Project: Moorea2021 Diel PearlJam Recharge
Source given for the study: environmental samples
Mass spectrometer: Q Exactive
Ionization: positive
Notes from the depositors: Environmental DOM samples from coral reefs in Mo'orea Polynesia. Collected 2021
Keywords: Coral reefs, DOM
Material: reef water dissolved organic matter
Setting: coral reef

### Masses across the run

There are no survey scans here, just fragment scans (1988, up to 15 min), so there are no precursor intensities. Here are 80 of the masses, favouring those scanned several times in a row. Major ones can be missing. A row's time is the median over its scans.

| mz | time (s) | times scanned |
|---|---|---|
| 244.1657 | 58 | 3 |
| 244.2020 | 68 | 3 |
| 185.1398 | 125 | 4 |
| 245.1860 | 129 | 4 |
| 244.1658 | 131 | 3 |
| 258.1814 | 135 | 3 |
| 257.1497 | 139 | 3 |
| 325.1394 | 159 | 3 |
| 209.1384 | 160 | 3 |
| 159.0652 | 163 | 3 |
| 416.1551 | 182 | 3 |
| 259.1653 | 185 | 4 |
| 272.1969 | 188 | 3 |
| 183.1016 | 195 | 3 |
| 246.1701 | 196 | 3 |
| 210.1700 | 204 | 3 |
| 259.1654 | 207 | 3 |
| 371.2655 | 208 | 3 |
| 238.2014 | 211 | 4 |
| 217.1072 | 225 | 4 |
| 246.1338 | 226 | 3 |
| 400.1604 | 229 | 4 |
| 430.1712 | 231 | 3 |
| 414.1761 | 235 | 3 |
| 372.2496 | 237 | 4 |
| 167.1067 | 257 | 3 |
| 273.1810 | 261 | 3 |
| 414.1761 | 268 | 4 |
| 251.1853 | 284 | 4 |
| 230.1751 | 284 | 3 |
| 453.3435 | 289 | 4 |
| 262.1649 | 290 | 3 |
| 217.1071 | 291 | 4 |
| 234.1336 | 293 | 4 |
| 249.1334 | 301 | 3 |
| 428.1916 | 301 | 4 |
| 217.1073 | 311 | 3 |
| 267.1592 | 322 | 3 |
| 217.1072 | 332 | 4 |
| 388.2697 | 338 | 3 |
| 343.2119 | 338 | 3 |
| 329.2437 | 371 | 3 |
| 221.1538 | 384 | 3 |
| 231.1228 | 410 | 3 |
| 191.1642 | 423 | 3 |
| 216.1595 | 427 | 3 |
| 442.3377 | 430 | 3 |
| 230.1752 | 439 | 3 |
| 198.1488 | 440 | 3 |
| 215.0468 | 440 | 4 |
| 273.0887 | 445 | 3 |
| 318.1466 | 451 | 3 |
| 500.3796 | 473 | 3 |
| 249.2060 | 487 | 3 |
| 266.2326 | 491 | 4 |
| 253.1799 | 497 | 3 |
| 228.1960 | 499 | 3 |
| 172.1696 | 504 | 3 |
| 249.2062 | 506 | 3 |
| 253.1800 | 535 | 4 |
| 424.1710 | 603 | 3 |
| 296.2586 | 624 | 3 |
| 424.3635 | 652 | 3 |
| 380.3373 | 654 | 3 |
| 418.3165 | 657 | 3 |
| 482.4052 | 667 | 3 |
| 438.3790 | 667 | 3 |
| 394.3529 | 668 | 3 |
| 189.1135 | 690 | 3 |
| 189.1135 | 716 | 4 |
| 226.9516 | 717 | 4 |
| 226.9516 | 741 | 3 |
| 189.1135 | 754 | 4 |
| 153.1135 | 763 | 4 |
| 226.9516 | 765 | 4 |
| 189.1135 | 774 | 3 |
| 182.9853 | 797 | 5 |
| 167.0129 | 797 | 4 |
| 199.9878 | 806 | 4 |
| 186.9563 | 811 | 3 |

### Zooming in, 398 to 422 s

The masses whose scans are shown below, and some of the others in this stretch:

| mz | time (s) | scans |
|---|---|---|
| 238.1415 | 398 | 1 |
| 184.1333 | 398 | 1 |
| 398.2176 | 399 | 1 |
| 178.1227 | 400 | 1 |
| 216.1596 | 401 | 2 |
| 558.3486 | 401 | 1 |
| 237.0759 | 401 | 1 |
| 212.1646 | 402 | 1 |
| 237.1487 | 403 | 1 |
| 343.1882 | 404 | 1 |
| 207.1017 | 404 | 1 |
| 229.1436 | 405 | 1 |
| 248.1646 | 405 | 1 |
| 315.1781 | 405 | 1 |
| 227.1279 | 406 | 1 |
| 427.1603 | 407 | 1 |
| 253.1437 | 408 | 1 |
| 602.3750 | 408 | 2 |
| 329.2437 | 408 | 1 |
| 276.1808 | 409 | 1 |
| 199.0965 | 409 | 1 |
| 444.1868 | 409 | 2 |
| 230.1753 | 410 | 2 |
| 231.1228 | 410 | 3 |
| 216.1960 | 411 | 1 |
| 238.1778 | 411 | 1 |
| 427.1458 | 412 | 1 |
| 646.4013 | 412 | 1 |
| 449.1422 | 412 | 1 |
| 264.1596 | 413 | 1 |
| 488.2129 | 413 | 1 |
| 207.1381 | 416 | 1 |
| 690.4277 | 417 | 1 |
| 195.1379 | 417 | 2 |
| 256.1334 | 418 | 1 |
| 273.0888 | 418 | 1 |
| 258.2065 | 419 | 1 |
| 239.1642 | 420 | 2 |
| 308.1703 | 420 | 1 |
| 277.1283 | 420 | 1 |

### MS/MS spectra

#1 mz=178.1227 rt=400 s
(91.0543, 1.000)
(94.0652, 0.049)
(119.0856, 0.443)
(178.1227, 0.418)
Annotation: Composition C11H16NO+; not identified further.
Annotated peaks:
- 91.0543 C7H7+ loss of C4H9NO
- 94.0652 C6H8N+ loss of C5H8O
- 119.0856 C9H11+ loss of C2H5NO
- 178.1227 precursor

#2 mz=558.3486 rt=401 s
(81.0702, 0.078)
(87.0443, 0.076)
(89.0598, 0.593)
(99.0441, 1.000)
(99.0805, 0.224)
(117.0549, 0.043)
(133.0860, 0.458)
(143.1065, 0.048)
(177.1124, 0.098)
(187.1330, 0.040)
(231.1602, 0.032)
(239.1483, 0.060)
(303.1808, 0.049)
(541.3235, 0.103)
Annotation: Likely formula C25H48O12 ([M+NH4]+, ion C25H52NO12+).
Annotated peaks:
- 81.0702 C6H9+
- 87.0443 C4H7O2+
- 89.0598 C4H9O2+
- 99.0441 C5H7O2+
- 99.0805 C6H11O+
- 117.0549 C5H9O3+
- 133.0860 C6H13O3+
- 143.1065 C8H15O2+
- 177.1124 C8H17O4+
- 239.1483 C10H23O6+
- 303.1808 C15H27O6+
- 541.3235 C25H49O12+ loss of NH3

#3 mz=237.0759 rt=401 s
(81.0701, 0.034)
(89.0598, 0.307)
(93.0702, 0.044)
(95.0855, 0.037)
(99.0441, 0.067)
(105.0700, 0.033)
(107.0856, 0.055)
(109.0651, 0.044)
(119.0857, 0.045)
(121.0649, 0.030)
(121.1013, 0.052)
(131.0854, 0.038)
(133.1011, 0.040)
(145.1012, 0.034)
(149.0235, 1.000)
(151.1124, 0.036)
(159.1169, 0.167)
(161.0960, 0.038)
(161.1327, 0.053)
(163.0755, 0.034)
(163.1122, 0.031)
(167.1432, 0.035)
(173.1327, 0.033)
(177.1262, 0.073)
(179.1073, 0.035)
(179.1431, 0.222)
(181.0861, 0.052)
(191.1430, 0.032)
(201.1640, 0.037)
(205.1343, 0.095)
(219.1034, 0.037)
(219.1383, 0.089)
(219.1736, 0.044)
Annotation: Composition C12H13O5+; not identified further.
Annotated peaks:
- 89.0598 C4H9O2+
- 93.0702 C7H9+
- 99.0441 C5H7O2+
- 107.0856 C8H11+
- 109.0651 C7H9O+
- 119.0857 C9H11+
- 121.1013 C9H13+
- 149.0235 C8H5O3+ loss of C4H8O2
- 181.0861 C10H13O3+ loss of C2O2
Ranked candidates for C12H12O5 [M+H]+:
- 2-(2-ethenoxyethoxycarbonyl)benzoic acid, C=COCCOC(=O)c1ccccc1C(=O)O (0.10)
- O=C1OCCOCCOC(=O)c2ccccc21 (0.04)
- something else (0.86)

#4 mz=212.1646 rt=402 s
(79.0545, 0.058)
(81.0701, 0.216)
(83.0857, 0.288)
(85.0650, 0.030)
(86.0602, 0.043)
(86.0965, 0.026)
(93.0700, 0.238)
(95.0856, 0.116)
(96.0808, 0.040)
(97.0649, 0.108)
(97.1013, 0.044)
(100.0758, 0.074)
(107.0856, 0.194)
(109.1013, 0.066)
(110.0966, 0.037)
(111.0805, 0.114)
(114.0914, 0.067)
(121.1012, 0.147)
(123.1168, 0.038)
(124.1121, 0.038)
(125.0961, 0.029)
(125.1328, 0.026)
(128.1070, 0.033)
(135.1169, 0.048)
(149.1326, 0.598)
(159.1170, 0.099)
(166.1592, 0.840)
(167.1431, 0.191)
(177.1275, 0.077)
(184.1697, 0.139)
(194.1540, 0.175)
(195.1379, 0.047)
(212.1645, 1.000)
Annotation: Composition C12H22NO2+; not identified further.
Annotated peaks:
- 79.0545 C6H7+
- 81.0701 C6H9+
- 83.0857 C6H11+
- 86.0602 C4H8NO+
- 93.0700 C7H9+
- 95.0856 C7H11+
- 96.0808 C6H10N+
- 97.0649 C6H9O+
- 97.1013 C7H13+
- 100.0758 C5H10NO+
- 107.0856 C8H11+
- 109.1013 C8H13+
- 110.0966 C7H12N+
- 111.0805 C7H11O+
- 114.0914 C6H12NO+ loss of C6H10O
- 121.1012 C9H13+ loss of C3H9NO2
- 123.1168 C9H15+ loss of C3H7NO2
- 124.1121 C8H14N+ loss of C4H8O2
- 135.1169 C10H15+ loss of C2H7NO2
- 149.1326 C11H17+ loss of CH5NO2
- 159.1170 C12H15+ loss of 2 H2O + NH3
- 166.1592 C11H20N+ loss of CH2O2
- 167.1431 C11H19O+ loss of CH3NO
- 177.1275 C12H17O+ loss of H2O + NH3
- 184.1697 C11H22NO+ loss of CO
- 194.1540 C12H20NO+ loss of H2O
- 195.1379 C12H19O2+ loss of NH3
- 212.1645 precursor

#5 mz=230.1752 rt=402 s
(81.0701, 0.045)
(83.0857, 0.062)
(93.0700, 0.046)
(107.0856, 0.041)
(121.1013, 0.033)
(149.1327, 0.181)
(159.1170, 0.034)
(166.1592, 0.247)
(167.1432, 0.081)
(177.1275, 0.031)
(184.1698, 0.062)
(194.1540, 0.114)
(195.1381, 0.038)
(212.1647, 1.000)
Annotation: Likely formula C12H23NO3 ([M+H]+, ion C12H24NO3+).
Annotated peaks:
- 81.0701 C6H9+
- 83.0857 C6H11+
- 93.0700 C7H9+
- 107.0856 C8H11+
- 149.1327 C11H17+
- 166.1592 C11H20N+ loss of CH2O2 + H2O
- 167.1432 C11H19O+ loss of CH5NO2
- 184.1698 C11H22NO+ loss of CH2O2
- 194.1540 C12H20NO+ loss of 2 H2O
- 212.1647 C12H22NO2+ loss of H2O
Ranked candidates for C12H23NO3 [M+H]+:
- 12-amino-12-oxododecanoic acid, NC(=O)CCCCCCCCCCC(=O)O (in silico) (0.21)
- something else (0.79)

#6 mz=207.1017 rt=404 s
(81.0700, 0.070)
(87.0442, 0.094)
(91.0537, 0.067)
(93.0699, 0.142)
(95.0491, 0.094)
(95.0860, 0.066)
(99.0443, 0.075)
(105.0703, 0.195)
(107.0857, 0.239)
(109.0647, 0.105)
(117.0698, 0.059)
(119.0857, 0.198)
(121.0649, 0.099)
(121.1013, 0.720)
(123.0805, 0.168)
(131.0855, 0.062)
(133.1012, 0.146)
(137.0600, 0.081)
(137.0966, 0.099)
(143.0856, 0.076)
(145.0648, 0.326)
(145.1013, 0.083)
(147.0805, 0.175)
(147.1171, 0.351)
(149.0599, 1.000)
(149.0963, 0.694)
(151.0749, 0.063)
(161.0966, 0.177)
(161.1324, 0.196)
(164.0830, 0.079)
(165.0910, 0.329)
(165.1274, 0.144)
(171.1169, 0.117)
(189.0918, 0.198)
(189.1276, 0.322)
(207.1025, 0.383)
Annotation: Composition C12H15O3+; not identified further.
Annotated peaks:
- 81.0700 C6H9+
- 87.0442 C4H7O2+
- 91.0537 C7H7+
- 93.0699 C7H9+
- 95.0491 C6H7O+
- 95.0860 C7H11+
- 99.0443 C5H7O2+
- 105.0703 C8H9+
- 107.0857 C8H11+
- 109.0647 C7H9O+ loss of C5H6O2
- 117.0698 C9H9+ loss of C3H6O3
- 119.0857 C9H11+ loss of C3H4O3
- 121.0649 C8H9O+ loss of C4H6O2
- 121.1013 C9H13+ loss of C3H2O3
- 123.0805 C8H11O+ loss of C4H4O2
- 131.0855 C10H11+ loss of C2H4O3
- 133.1012 C10H13+ loss of C2H2O3
- 137.0600 C8H9O2+ loss of C4H6O
- 137.0966 C9H13O+ loss of C3H2O2
- 143.0856 C11H11+ loss of CH2O2 + H2O
- 145.0648 C10H9O+ loss of C2H6O2
- 145.1013 C11H13+ loss of CH2O3
- 147.0805 C10H11O+ loss of C2H4O2
- 149.0599 C9H9O2+ loss of C3H6O
- 149.0963 C10H13O+ loss of C2H2O2
- 151.0749 C9H11O2+ loss of C3H4O
- 161.0966 C11H13O+ loss of CH2O2
- 165.0910 C10H13O2+ loss of C2H2O
- 189.0918 C12H13O2+ loss of H2O
- 207.1025 precursor

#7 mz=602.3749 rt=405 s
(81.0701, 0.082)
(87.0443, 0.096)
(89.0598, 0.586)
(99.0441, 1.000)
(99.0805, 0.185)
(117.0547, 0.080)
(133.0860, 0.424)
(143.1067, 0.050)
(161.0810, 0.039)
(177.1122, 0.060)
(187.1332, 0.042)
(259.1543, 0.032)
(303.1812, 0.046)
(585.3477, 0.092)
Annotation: Likely formula C27H52O13 ([M+NH4]+, ion C27H56NO13+).
Annotated peaks:
- 81.0701 C6H9+
- 87.0443 C4H7O2+
- 89.0598 C4H9O2+
- 99.0441 C5H7O2+
- 99.0805 C6H11O+
- 117.0547 C5H9O3+
- 133.0860 C6H13O3+
- 143.1067 C8H15O2+
- 177.1122 C8H17O4+
- 187.1332 C10H19O3+
- 303.1812 C15H27O6+
- 585.3477 C27H53O13+ loss of NH3

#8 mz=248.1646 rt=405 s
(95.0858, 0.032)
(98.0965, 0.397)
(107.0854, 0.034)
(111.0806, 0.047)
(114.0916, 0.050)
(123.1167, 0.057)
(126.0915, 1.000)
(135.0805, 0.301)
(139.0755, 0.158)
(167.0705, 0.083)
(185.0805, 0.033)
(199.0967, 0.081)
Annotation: Composition C15H22NO2+; not identified further.
Annotated peaks:
- 98.0965 C6H12N+
- 111.0806 C7H11O+
- 114.0916 C6H12NO+
- 123.1167 C9H15+
- 126.0915 C7H12NO+
- 135.0805 C9H11O+
- 139.0755 C8H11O2+

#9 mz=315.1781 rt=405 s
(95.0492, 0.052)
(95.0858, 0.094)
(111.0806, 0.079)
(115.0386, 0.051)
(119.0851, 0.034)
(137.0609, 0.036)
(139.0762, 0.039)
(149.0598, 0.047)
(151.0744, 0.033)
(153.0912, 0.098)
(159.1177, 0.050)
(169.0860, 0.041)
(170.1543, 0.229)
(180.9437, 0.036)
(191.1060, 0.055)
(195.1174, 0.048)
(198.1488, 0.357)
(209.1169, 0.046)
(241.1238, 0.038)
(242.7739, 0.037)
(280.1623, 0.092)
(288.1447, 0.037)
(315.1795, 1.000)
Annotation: Small ions: 170.1543 C10H20NO+, 115.0386 C5H7O3+, 111.0806 C7H11O+, 95.0858 C7H11+, 95.0492 C6H7O+.

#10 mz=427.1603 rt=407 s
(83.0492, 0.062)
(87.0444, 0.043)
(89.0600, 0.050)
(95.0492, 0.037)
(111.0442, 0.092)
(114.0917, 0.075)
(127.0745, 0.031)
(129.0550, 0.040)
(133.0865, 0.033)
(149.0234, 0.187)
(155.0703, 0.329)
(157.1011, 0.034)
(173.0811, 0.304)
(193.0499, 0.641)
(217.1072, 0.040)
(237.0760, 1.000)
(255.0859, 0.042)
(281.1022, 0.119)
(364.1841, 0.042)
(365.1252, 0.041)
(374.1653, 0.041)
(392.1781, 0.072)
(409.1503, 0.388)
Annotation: Likely formula C20H26O10 ([M+H]+, ion C20H27O10+).
Annotated peaks:
- 83.0492 C5H7O+
- 87.0444 C4H7O2+
- 89.0600 C4H9O2+
- 111.0442 C6H7O2+
- 129.0550 C6H9O3+
- 149.0234 C8H5O3+
- 155.0703 C8H11O3+
- 173.0811 C8H13O4+
- 193.0499 C10H9O4+
- 237.0760 C12H13O5+
- 255.0859 C12H15O6+
- 281.1022 C14H17O6+
- 409.1503 C20H25O9+ loss of H2O

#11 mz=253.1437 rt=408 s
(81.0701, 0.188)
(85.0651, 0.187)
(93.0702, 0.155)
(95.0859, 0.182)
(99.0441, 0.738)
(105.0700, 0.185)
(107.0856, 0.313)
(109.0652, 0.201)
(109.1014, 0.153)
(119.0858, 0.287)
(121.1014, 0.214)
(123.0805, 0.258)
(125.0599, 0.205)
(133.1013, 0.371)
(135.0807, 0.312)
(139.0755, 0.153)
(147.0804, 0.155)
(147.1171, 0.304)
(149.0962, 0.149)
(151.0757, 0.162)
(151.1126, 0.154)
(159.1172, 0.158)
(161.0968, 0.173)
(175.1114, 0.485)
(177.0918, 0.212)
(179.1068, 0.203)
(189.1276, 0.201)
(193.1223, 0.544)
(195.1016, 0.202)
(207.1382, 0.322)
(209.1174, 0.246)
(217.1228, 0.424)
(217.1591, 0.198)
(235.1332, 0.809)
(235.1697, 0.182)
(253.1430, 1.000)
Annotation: Likely formula C14H20O4 ([M+H]+, ion C14H21O4+).
Annotated peaks:
- 81.0701 C6H9+
- 85.0651 C5H9O+
- 93.0702 C7H9+
- 95.0859 C7H11+
- 99.0441 C5H7O2+
- 105.0700 C8H9+
- 107.0856 C8H11+
- 109.0652 C7H9O+
- 109.1014 C8H13+
- 119.0858 C9H11+
- 121.1014 C9H13+
- 123.0805 C8H11O+
- 125.0599 C7H9O2+
- 133.1013 C10H13+
- 135.0807 C9H11O+
- 139.0755 C8H11O2+
- 147.0804 C10H11O+
- 147.1171 C11H15+
- 149.0962 C10H13O+
- 151.0757 C9H11O2+
- 151.1126 C10H15O+
- 159.1172 C12H15+ loss of C2H6O4
- 161.0968 C11H13O+ loss of C3H8O3
- 175.1114 C12H15O+ loss of C2H6O3
- 177.0918 C11H13O2+ loss of C3H8O2
- 179.1068 C11H15O2+ loss of C3H6O2
- 189.1276 C13H17O+ loss of CH2O2 + H2O
- 193.1223 C12H17O2+ loss of C2H4O2
- 195.1016 C11H15O3+ loss of C3H6O
- 207.1382 C13H19O2+ loss of CH2O2
- 209.1174 C12H17O3+ loss of C2H4O
- 217.1228 C14H17O2+ loss of 2 H2O
- 235.1332 C14H19O3+ loss of H2O
- 253.1430 precursor

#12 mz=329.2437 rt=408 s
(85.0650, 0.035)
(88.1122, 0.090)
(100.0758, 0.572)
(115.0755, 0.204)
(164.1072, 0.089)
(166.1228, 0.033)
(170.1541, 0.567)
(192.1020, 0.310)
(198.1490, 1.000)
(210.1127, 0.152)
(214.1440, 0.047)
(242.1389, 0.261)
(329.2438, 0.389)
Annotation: Likely formula C17H32N2O4 ([M+H]+, ion C17H33N2O4+).
Annotated peaks:
- 88.1122 C5H14N+
- 100.0758 C5H10NO+
- 115.0755 C6H11O2+
- 164.1072 C10H14NO+
- 170.1541 C10H20NO+
- 198.1490 C11H20NO2+
- 214.1440 C11H20NO3+
- 242.1389 C12H20NO4+ loss of C5H13N
- 329.2438 precursor

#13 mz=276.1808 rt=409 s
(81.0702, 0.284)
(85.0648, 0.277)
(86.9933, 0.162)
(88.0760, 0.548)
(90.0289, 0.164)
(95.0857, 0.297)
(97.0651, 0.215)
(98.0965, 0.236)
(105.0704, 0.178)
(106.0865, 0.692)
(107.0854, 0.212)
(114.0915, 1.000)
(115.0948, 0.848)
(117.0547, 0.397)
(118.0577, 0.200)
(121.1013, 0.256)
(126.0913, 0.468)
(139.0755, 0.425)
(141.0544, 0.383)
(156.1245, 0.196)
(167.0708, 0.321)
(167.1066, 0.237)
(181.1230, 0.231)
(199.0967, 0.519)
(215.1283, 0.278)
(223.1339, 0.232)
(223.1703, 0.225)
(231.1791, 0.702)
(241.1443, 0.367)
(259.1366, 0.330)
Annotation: Composition C13H26NO5+; not identified further.
Annotated peaks:
- 81.0702 C6H9+
- 85.0648 C5H9O+
- 95.0857 C7H11+
- 97.0651 C6H9O+
- 105.0704 C8H9+
- 107.0854 C8H11+
- 117.0547 C5H9O3+
- 121.1013 C9H13+
- 139.0755 C8H11O2+
- 141.0544 C7H9O3+
- 167.1066 C10H15O2+
- 181.1230 C11H17O2+
- 199.0967 C10H15O4+
- 215.1283 C11H19O4+ loss of C2H7NO
- 223.1339 C13H19O3+ loss of 2 H2O + NH3
- 241.1443 C13H21O4+ loss of H2O + NH3

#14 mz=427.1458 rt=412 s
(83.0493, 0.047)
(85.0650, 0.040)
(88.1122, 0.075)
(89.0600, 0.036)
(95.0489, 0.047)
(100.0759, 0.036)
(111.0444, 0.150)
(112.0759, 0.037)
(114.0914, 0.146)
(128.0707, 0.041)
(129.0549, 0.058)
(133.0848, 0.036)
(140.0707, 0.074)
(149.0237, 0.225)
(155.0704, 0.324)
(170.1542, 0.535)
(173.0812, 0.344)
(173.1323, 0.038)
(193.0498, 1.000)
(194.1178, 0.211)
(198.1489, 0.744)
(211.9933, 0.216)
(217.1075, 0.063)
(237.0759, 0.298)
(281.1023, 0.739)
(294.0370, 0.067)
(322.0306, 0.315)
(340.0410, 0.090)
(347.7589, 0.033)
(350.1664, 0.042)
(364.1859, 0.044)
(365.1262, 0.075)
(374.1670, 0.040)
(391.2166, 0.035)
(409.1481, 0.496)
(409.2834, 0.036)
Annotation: Small ions: 173.0812 C8H13O4+, 170.1542 C10H20NO+, 155.0704 C8H11O3+, 140.0707 C7H10NO2+, 129.0549 C6H9O3+, 114.0914 C6H12NO+, 111.0444 C6H7O2+, 88.1122 C5H14N+. Ranked ion formulas (unconfirmed): C17H23N4O9+ 0.15.

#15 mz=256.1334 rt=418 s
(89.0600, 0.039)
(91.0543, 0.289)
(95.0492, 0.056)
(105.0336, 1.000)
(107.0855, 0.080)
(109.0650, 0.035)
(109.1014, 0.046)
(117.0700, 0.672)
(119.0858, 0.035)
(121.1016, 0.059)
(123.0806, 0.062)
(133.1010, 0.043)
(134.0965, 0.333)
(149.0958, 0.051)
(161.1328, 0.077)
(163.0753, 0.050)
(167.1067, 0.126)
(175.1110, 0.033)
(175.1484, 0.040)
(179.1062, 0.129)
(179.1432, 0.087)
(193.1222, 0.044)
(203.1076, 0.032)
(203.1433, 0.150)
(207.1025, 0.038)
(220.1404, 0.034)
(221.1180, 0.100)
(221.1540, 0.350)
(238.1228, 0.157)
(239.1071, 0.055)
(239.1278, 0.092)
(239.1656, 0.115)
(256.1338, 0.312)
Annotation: [M+H]+ of C16H17NO2; a weak lead is N-Benzoyl-L-phenylalaninol, O=C(NC(CO)Cc1ccccc1)c1ccccc1 or something close to it.
Annotated peaks:
- 91.0543 C7H7+
- 95.0492 C6H7O+
- 105.0336 C7H5O+
- 107.0855 C8H11+
- 109.1014 C8H13+
- 117.0700 C9H9+
- 121.1016 C9H13+
- 123.0806 C8H11O+
- 133.1010 C10H13+
- 134.0965 C9H12N+
- 149.0958 C10H13O+
- 163.0753 C10H11O2+ loss of C6H7N
- 167.1067 C10H15O2+ loss of C6H3N
- 179.1062 C11H15O2+ loss of C5H3N
- 238.1228 C16H16NO+ loss of H2O
- 239.1071 C16H15O2+ loss of NH3
- 256.1338 precursor
Ranked candidates for C16H17NO2 [M+H]+:
- N-Benzoyl-L-phenylalaninol, O=C(NC(CO)Cc1ccccc1)c1ccccc1 (0.22)
- something else (0.78)

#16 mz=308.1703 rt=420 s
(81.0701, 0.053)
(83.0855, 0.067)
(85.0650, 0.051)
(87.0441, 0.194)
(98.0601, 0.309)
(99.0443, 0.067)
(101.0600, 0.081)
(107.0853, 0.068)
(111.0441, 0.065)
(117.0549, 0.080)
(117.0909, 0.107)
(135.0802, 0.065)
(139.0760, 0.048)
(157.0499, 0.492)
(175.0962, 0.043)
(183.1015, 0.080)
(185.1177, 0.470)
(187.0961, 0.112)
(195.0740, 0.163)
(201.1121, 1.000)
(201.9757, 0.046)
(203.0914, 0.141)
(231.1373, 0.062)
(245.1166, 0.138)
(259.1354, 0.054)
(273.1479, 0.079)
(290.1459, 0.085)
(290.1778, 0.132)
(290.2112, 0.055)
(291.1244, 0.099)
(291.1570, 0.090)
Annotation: Composition C13H26NO7+; not identified further. A better scan would help confirm this.
Annotated peaks:
- 81.0701 C6H9+
- 83.0855 C6H11+
- 85.0650 C5H9O+
- 87.0441 C4H7O2+
- 99.0443 C5H7O2+
- 101.0600 C5H9O2+
- 107.0853 C8H11+
- 111.0441 C6H7O2+
- 117.0549 C5H9O3+
- 117.0909 C6H13O2+
- 135.0802 C9H11O+
- 139.0760 C8H11O2+
- 157.0499 C7H9O4+
- 175.0962 C8H15O4+
- 183.1015 C10H15O3+
- 185.1177 C10H17O3+
- 187.0961 C9H15O4+
- 201.1121 C10H17O4+
- 203.0914 C9H15O5+

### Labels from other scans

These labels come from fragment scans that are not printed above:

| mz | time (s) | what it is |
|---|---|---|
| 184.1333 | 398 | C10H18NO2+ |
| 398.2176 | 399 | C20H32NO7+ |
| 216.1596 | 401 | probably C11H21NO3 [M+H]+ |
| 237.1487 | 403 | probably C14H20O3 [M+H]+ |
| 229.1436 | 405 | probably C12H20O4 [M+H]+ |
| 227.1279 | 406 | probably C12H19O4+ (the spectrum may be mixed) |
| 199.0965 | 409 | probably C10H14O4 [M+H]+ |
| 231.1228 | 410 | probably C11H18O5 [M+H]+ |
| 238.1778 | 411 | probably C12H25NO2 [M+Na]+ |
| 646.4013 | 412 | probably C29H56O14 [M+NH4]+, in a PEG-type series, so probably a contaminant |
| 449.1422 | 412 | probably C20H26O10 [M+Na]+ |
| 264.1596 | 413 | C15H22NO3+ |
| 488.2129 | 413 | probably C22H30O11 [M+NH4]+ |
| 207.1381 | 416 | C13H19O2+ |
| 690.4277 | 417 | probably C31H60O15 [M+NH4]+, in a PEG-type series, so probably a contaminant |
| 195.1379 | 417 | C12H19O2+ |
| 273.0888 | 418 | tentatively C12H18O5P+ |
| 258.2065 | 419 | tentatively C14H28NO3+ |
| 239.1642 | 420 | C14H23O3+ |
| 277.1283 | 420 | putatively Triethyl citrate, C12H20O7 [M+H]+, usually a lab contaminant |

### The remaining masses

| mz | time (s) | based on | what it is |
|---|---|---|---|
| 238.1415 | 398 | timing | probably [M+Na]+ of the molecule that gives 216.1596 (C11H21NO3) |
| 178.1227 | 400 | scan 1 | C11H16NO+ |
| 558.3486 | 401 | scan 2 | probably C25H48O12 [M+NH4]+, in a PEG-type series, so probably a contaminant |
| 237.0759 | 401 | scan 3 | C12H13O5+ |
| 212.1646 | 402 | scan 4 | C12H22NO2+ |
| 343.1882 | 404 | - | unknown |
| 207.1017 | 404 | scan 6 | C12H15O3+ |
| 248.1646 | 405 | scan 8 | C15H22NO2+ |
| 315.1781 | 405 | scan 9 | unknown |
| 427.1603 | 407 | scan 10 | probably C20H26O10 [M+H]+ |
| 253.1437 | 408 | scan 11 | probably C14H20O4 [M+H]+ |
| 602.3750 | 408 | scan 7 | probably C27H52O13 [M+NH4]+, in a PEG-type series, so probably a contaminant |
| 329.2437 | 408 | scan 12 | probably C17H32N2O4 [M+H]+ |
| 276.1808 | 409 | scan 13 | C13H26NO5+ |
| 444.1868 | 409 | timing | probably [M+NH4]+ of the molecule that gives 427.1603 (C20H26O10) |
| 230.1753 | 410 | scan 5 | probably C12H23NO3 [M+H]+ |
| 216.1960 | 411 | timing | probably [M+H]+ of the molecule that gives 238.1778 (C12H25NO2) |
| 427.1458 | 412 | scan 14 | unknown |
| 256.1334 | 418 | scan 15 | tentatively N-Benzoyl-L-phenylalaninol or an isomer, C16H17NO2 [M+H]+ |
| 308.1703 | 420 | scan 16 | probably C13H26NO7+ |

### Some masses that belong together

- At 401 s, 2 masses probably come from one molecule, C11H21NO3: 216.1596 [M+H]+ and 238.1415 [M+Na]+.
- At 407 s, 2 masses probably come from one molecule, C20H26O10: 427.1603 [M+H]+ and 444.1868 [M+NH4]+.
- At 411 s, 2 masses probably come from one molecule, C12H25NO2: 238.1778 [M+Na]+ and 216.1960 [M+H]+.